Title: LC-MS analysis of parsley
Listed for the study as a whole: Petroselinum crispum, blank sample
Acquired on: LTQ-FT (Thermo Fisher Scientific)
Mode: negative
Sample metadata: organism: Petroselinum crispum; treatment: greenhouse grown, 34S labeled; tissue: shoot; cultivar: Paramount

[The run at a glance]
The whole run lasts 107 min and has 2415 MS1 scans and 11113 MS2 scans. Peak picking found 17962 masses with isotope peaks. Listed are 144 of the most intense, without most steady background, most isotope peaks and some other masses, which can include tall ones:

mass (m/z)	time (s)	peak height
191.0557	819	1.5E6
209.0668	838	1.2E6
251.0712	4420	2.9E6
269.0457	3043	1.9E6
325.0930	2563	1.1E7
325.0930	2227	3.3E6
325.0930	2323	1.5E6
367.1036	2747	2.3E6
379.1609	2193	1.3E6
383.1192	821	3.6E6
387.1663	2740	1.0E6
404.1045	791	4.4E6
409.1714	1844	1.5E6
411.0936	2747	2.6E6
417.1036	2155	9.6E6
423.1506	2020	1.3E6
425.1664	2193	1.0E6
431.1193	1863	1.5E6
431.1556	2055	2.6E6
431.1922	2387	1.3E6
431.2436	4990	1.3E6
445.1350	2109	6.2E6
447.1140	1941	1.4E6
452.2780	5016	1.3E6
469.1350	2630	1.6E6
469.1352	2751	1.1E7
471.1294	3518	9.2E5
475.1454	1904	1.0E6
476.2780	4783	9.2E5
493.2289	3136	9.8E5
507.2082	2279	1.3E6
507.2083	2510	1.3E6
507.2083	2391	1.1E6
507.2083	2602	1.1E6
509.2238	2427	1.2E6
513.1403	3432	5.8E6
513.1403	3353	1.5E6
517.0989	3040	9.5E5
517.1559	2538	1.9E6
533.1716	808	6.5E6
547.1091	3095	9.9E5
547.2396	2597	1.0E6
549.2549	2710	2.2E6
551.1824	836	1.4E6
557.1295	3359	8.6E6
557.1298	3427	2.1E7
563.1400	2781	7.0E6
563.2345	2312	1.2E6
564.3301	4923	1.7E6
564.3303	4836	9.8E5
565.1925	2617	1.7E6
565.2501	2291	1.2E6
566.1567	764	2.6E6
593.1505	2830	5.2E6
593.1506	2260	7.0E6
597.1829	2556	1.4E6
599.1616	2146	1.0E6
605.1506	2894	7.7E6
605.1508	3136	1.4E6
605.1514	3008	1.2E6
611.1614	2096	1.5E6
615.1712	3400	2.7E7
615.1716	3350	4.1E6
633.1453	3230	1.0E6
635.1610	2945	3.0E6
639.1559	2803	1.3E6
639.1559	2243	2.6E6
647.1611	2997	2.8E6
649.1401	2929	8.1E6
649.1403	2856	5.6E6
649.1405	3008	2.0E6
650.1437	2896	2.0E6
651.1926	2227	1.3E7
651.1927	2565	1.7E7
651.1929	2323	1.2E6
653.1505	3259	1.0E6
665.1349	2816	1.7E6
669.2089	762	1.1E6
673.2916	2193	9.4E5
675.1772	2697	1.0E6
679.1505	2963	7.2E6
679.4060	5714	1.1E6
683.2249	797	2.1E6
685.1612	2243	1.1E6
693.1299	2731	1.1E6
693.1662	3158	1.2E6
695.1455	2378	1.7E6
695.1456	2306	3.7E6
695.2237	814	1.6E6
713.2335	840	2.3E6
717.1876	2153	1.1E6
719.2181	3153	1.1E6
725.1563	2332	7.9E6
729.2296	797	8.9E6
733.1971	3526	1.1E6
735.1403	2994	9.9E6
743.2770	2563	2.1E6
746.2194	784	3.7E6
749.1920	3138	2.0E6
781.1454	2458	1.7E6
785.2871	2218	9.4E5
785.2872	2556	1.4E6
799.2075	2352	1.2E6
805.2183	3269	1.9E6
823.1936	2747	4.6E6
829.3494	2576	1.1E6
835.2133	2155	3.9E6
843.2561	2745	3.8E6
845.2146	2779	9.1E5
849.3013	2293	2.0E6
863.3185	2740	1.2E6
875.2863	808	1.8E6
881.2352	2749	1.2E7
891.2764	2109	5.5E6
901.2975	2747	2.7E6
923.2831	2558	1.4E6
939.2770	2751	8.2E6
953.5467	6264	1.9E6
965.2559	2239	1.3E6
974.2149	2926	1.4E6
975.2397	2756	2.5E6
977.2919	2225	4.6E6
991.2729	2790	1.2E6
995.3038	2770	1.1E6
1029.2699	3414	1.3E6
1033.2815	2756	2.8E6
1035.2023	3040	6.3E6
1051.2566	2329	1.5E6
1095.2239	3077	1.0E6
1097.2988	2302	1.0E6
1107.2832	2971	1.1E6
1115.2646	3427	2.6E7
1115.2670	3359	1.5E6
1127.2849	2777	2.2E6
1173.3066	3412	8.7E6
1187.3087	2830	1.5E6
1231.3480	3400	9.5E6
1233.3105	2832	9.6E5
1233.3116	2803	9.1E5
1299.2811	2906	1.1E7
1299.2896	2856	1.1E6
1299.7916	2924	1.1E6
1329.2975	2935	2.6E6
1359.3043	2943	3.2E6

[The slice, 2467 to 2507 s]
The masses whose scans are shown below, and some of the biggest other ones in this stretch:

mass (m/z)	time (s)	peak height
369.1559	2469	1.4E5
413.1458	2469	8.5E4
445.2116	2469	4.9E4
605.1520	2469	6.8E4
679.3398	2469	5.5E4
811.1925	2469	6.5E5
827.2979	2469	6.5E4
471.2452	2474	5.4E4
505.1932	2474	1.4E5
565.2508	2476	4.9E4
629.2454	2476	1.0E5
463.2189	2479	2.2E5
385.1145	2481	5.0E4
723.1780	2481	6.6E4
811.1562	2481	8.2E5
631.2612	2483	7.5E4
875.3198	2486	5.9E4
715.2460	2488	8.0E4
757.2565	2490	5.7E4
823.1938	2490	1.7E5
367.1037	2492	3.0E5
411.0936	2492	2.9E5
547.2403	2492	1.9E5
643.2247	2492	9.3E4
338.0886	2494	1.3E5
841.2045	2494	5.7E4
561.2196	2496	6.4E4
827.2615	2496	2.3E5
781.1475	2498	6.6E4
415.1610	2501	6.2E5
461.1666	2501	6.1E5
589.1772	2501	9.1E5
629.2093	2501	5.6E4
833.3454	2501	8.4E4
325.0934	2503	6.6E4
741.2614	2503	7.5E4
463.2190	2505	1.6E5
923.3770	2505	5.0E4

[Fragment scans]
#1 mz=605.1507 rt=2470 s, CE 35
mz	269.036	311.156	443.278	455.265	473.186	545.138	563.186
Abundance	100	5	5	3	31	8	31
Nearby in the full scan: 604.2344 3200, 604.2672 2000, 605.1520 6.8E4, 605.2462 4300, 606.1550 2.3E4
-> Ion formula probably C28H29O15-. This scan alone may not settle the call. Some main peaks are unassigned, so the spectrum may be mixed.

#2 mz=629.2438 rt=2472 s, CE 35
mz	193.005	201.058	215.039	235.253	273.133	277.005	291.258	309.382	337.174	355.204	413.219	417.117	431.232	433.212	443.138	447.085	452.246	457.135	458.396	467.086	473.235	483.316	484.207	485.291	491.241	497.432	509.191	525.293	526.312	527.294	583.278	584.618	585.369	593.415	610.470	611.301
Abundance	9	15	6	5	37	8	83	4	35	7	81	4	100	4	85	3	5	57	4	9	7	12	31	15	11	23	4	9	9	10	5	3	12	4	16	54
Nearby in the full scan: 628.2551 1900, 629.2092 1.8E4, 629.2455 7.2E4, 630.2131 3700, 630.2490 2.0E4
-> Ion formula probably C29H41O15-. This scan alone may not settle the call.

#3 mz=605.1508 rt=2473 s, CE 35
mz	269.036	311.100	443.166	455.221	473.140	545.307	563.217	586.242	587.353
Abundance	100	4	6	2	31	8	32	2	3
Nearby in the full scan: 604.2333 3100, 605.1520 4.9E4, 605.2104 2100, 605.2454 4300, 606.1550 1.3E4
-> Ion formula probably C28H29O15-. This scan alone may not settle the call. Some main peaks are unassigned, so the spectrum may be mixed.

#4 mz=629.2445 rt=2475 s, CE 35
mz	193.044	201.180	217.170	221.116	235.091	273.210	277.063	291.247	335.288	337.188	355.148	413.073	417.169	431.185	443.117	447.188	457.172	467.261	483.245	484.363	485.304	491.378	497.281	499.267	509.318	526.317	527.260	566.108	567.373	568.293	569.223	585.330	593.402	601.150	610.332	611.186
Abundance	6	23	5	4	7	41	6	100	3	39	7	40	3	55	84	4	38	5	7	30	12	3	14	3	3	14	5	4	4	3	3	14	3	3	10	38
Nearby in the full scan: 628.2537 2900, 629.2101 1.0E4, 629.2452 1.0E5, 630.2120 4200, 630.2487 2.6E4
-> Ion formula probably C29H41O15-. This scan alone may not settle the call. Some main peaks are unassigned, so the spectrum may be mixed.

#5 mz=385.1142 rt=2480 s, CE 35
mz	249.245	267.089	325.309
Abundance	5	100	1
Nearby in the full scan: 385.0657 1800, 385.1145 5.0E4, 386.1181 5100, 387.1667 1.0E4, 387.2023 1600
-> Ion formula probably C17H21O10-. Another ion of the same compound would help confirm this. Confidence 0.63.
Peaks:
267.089: C13H15O6-

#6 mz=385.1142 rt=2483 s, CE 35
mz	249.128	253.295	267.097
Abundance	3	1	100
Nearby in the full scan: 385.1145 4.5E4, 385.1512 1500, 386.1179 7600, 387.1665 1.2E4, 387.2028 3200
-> Ion formula probably C17H21O10-. Another ion of the same compound would help confirm this. Some main peaks are unassigned, so the spectrum may be mixed.

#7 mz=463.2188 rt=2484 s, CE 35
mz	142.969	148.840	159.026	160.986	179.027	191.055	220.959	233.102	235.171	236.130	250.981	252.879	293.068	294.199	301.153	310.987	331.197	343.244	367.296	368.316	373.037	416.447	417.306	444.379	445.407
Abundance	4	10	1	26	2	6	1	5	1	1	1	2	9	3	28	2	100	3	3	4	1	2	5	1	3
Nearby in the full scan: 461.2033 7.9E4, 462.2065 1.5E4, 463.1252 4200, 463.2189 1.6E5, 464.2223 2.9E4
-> Ion formula probably C21H35O11-. This scan alone may not settle the call.

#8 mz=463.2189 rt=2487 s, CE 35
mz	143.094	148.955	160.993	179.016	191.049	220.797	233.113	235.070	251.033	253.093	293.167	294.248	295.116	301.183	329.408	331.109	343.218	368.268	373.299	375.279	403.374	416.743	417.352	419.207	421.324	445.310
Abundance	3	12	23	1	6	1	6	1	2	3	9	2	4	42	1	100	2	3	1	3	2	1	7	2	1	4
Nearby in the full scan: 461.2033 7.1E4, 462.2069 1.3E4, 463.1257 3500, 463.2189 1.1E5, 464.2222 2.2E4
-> Ion formula probably C21H35O11-. This scan alone may not settle the call. Some main peaks are unassigned, so the spectrum may be mixed.

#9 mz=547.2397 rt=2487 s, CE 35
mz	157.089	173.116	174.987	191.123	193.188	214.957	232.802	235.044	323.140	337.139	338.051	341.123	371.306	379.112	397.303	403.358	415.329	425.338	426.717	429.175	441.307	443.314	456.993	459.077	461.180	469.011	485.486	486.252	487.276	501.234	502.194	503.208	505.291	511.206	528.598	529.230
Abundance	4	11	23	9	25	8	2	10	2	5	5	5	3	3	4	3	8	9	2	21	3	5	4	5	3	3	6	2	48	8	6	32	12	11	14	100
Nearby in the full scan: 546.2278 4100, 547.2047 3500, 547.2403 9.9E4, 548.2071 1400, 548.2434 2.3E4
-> Ion formula probably C25H39O13-.

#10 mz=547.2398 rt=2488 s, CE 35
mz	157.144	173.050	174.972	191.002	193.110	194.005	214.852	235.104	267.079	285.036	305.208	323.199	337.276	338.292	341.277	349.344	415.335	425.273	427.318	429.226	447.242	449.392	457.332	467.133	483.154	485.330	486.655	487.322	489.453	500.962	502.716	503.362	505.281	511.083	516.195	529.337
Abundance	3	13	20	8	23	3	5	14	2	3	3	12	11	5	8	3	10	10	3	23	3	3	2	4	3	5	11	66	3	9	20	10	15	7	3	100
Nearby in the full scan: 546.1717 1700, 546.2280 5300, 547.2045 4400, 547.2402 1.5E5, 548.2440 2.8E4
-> Ion formula probably C25H39O13-. This scan alone may not settle the call. Some main peaks are unassigned, so the spectrum may be mixed.

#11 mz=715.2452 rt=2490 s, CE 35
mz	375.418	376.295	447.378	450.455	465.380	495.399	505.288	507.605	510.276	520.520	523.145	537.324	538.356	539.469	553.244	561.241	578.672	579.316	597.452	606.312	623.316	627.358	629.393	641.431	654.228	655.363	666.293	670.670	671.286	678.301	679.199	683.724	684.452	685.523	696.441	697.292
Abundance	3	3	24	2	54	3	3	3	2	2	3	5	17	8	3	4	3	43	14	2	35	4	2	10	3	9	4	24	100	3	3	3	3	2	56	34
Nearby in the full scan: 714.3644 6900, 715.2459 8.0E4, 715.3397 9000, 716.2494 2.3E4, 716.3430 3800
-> Ion formula probably C32H43O18-. Some main peaks are unassigned, so the spectrum may be mixed.

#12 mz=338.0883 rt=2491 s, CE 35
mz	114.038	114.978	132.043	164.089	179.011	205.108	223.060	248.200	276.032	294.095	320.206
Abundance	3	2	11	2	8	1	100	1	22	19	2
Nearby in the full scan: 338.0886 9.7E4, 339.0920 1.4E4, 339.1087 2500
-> Ion formula probably C15H16NO8-. Confidence 0.65.
Peaks:
223.060: C11H11O5-

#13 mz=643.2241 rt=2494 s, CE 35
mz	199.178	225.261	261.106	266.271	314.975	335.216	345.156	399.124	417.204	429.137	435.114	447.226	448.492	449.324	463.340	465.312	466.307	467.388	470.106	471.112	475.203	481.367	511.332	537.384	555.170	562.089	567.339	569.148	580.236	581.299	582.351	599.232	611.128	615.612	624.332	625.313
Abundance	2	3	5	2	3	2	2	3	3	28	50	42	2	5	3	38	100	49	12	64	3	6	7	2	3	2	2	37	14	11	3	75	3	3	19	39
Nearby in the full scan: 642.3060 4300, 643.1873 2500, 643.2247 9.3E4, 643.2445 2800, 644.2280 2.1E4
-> Ion formula probably C29H39O16-. This scan alone may not settle the call.

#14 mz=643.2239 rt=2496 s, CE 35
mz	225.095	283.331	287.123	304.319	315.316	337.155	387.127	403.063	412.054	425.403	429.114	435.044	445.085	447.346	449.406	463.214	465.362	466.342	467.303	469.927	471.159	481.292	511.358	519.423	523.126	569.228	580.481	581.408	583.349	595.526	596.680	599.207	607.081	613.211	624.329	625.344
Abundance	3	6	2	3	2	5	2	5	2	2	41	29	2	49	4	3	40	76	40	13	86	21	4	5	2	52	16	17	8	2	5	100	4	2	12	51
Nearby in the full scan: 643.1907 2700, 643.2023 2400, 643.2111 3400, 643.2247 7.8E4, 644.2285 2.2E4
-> Ion formula probably C29H39O16-. This scan alone may not settle the call. Some main peaks are unassigned, so the spectrum may be mixed.

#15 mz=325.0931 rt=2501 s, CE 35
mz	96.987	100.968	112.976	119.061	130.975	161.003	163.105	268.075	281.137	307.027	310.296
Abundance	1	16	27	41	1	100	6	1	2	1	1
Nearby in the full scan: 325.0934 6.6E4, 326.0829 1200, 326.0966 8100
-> Ion formula probably C15H17O8-. This scan alone may not settle the call. Some main peaks are unassigned, so the spectrum may be mixed.

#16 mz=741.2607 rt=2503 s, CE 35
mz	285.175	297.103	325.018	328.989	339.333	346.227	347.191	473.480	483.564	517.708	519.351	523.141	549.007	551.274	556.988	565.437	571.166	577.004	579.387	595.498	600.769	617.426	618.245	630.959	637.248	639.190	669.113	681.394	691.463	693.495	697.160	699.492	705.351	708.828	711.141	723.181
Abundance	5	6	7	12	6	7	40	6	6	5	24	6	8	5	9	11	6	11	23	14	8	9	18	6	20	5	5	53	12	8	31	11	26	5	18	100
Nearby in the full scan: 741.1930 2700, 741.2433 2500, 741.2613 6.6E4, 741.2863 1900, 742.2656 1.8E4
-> Ion formula probably C34H45O18-. Some main peaks are unassigned, so the spectrum may be mixed.

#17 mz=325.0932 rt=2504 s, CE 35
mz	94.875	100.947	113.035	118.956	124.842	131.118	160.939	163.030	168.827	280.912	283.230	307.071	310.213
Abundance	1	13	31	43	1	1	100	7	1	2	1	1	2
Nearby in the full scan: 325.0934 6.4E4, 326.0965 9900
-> Ion formula probably C15H17O8-. This scan alone may not settle the call. Some main peaks are unassigned, so the spectrum may be mixed.

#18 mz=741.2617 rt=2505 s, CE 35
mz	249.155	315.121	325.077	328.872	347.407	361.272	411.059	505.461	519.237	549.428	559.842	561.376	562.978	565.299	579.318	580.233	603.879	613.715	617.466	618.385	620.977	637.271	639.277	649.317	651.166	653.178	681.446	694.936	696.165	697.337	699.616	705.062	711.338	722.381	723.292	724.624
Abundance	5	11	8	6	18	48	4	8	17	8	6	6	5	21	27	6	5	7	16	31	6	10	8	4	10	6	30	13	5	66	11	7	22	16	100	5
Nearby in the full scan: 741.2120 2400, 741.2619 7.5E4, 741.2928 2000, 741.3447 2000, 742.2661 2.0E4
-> Ion formula probably C34H45O18-. Some main peaks are unassigned, so the spectrum may be mixed.

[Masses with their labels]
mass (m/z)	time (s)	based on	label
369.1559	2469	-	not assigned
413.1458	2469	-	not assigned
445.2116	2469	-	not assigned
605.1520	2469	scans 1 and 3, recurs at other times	tentatively C28H29O15- (the spectrum may be mixed) (perhaps background, or a peak's tail)
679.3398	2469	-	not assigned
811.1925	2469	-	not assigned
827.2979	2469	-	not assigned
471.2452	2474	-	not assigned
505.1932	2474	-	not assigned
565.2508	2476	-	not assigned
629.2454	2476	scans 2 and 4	tentatively C29H41O15-
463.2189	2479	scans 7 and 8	tentatively C21H35O11-
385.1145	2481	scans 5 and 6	tentatively C17H21O10-
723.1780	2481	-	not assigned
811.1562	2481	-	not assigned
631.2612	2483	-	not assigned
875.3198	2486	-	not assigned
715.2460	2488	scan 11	tentatively C32H43O18- (the spectrum may be mixed)
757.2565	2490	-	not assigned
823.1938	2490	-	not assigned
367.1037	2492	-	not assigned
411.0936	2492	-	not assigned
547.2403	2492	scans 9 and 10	tentatively C25H39O13-
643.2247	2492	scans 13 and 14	tentatively C29H39O16-
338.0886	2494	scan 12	tentatively C15H16NO8-
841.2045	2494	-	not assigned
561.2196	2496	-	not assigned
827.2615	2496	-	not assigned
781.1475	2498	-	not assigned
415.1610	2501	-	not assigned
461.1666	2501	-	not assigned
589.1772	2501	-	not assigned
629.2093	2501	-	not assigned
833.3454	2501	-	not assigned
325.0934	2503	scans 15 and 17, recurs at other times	tentatively C15H17O8- (the spectrum may be mixed) (perhaps background, or a peak's tail)
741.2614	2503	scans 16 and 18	tentatively C34H45O18- (the spectrum may be mixed)
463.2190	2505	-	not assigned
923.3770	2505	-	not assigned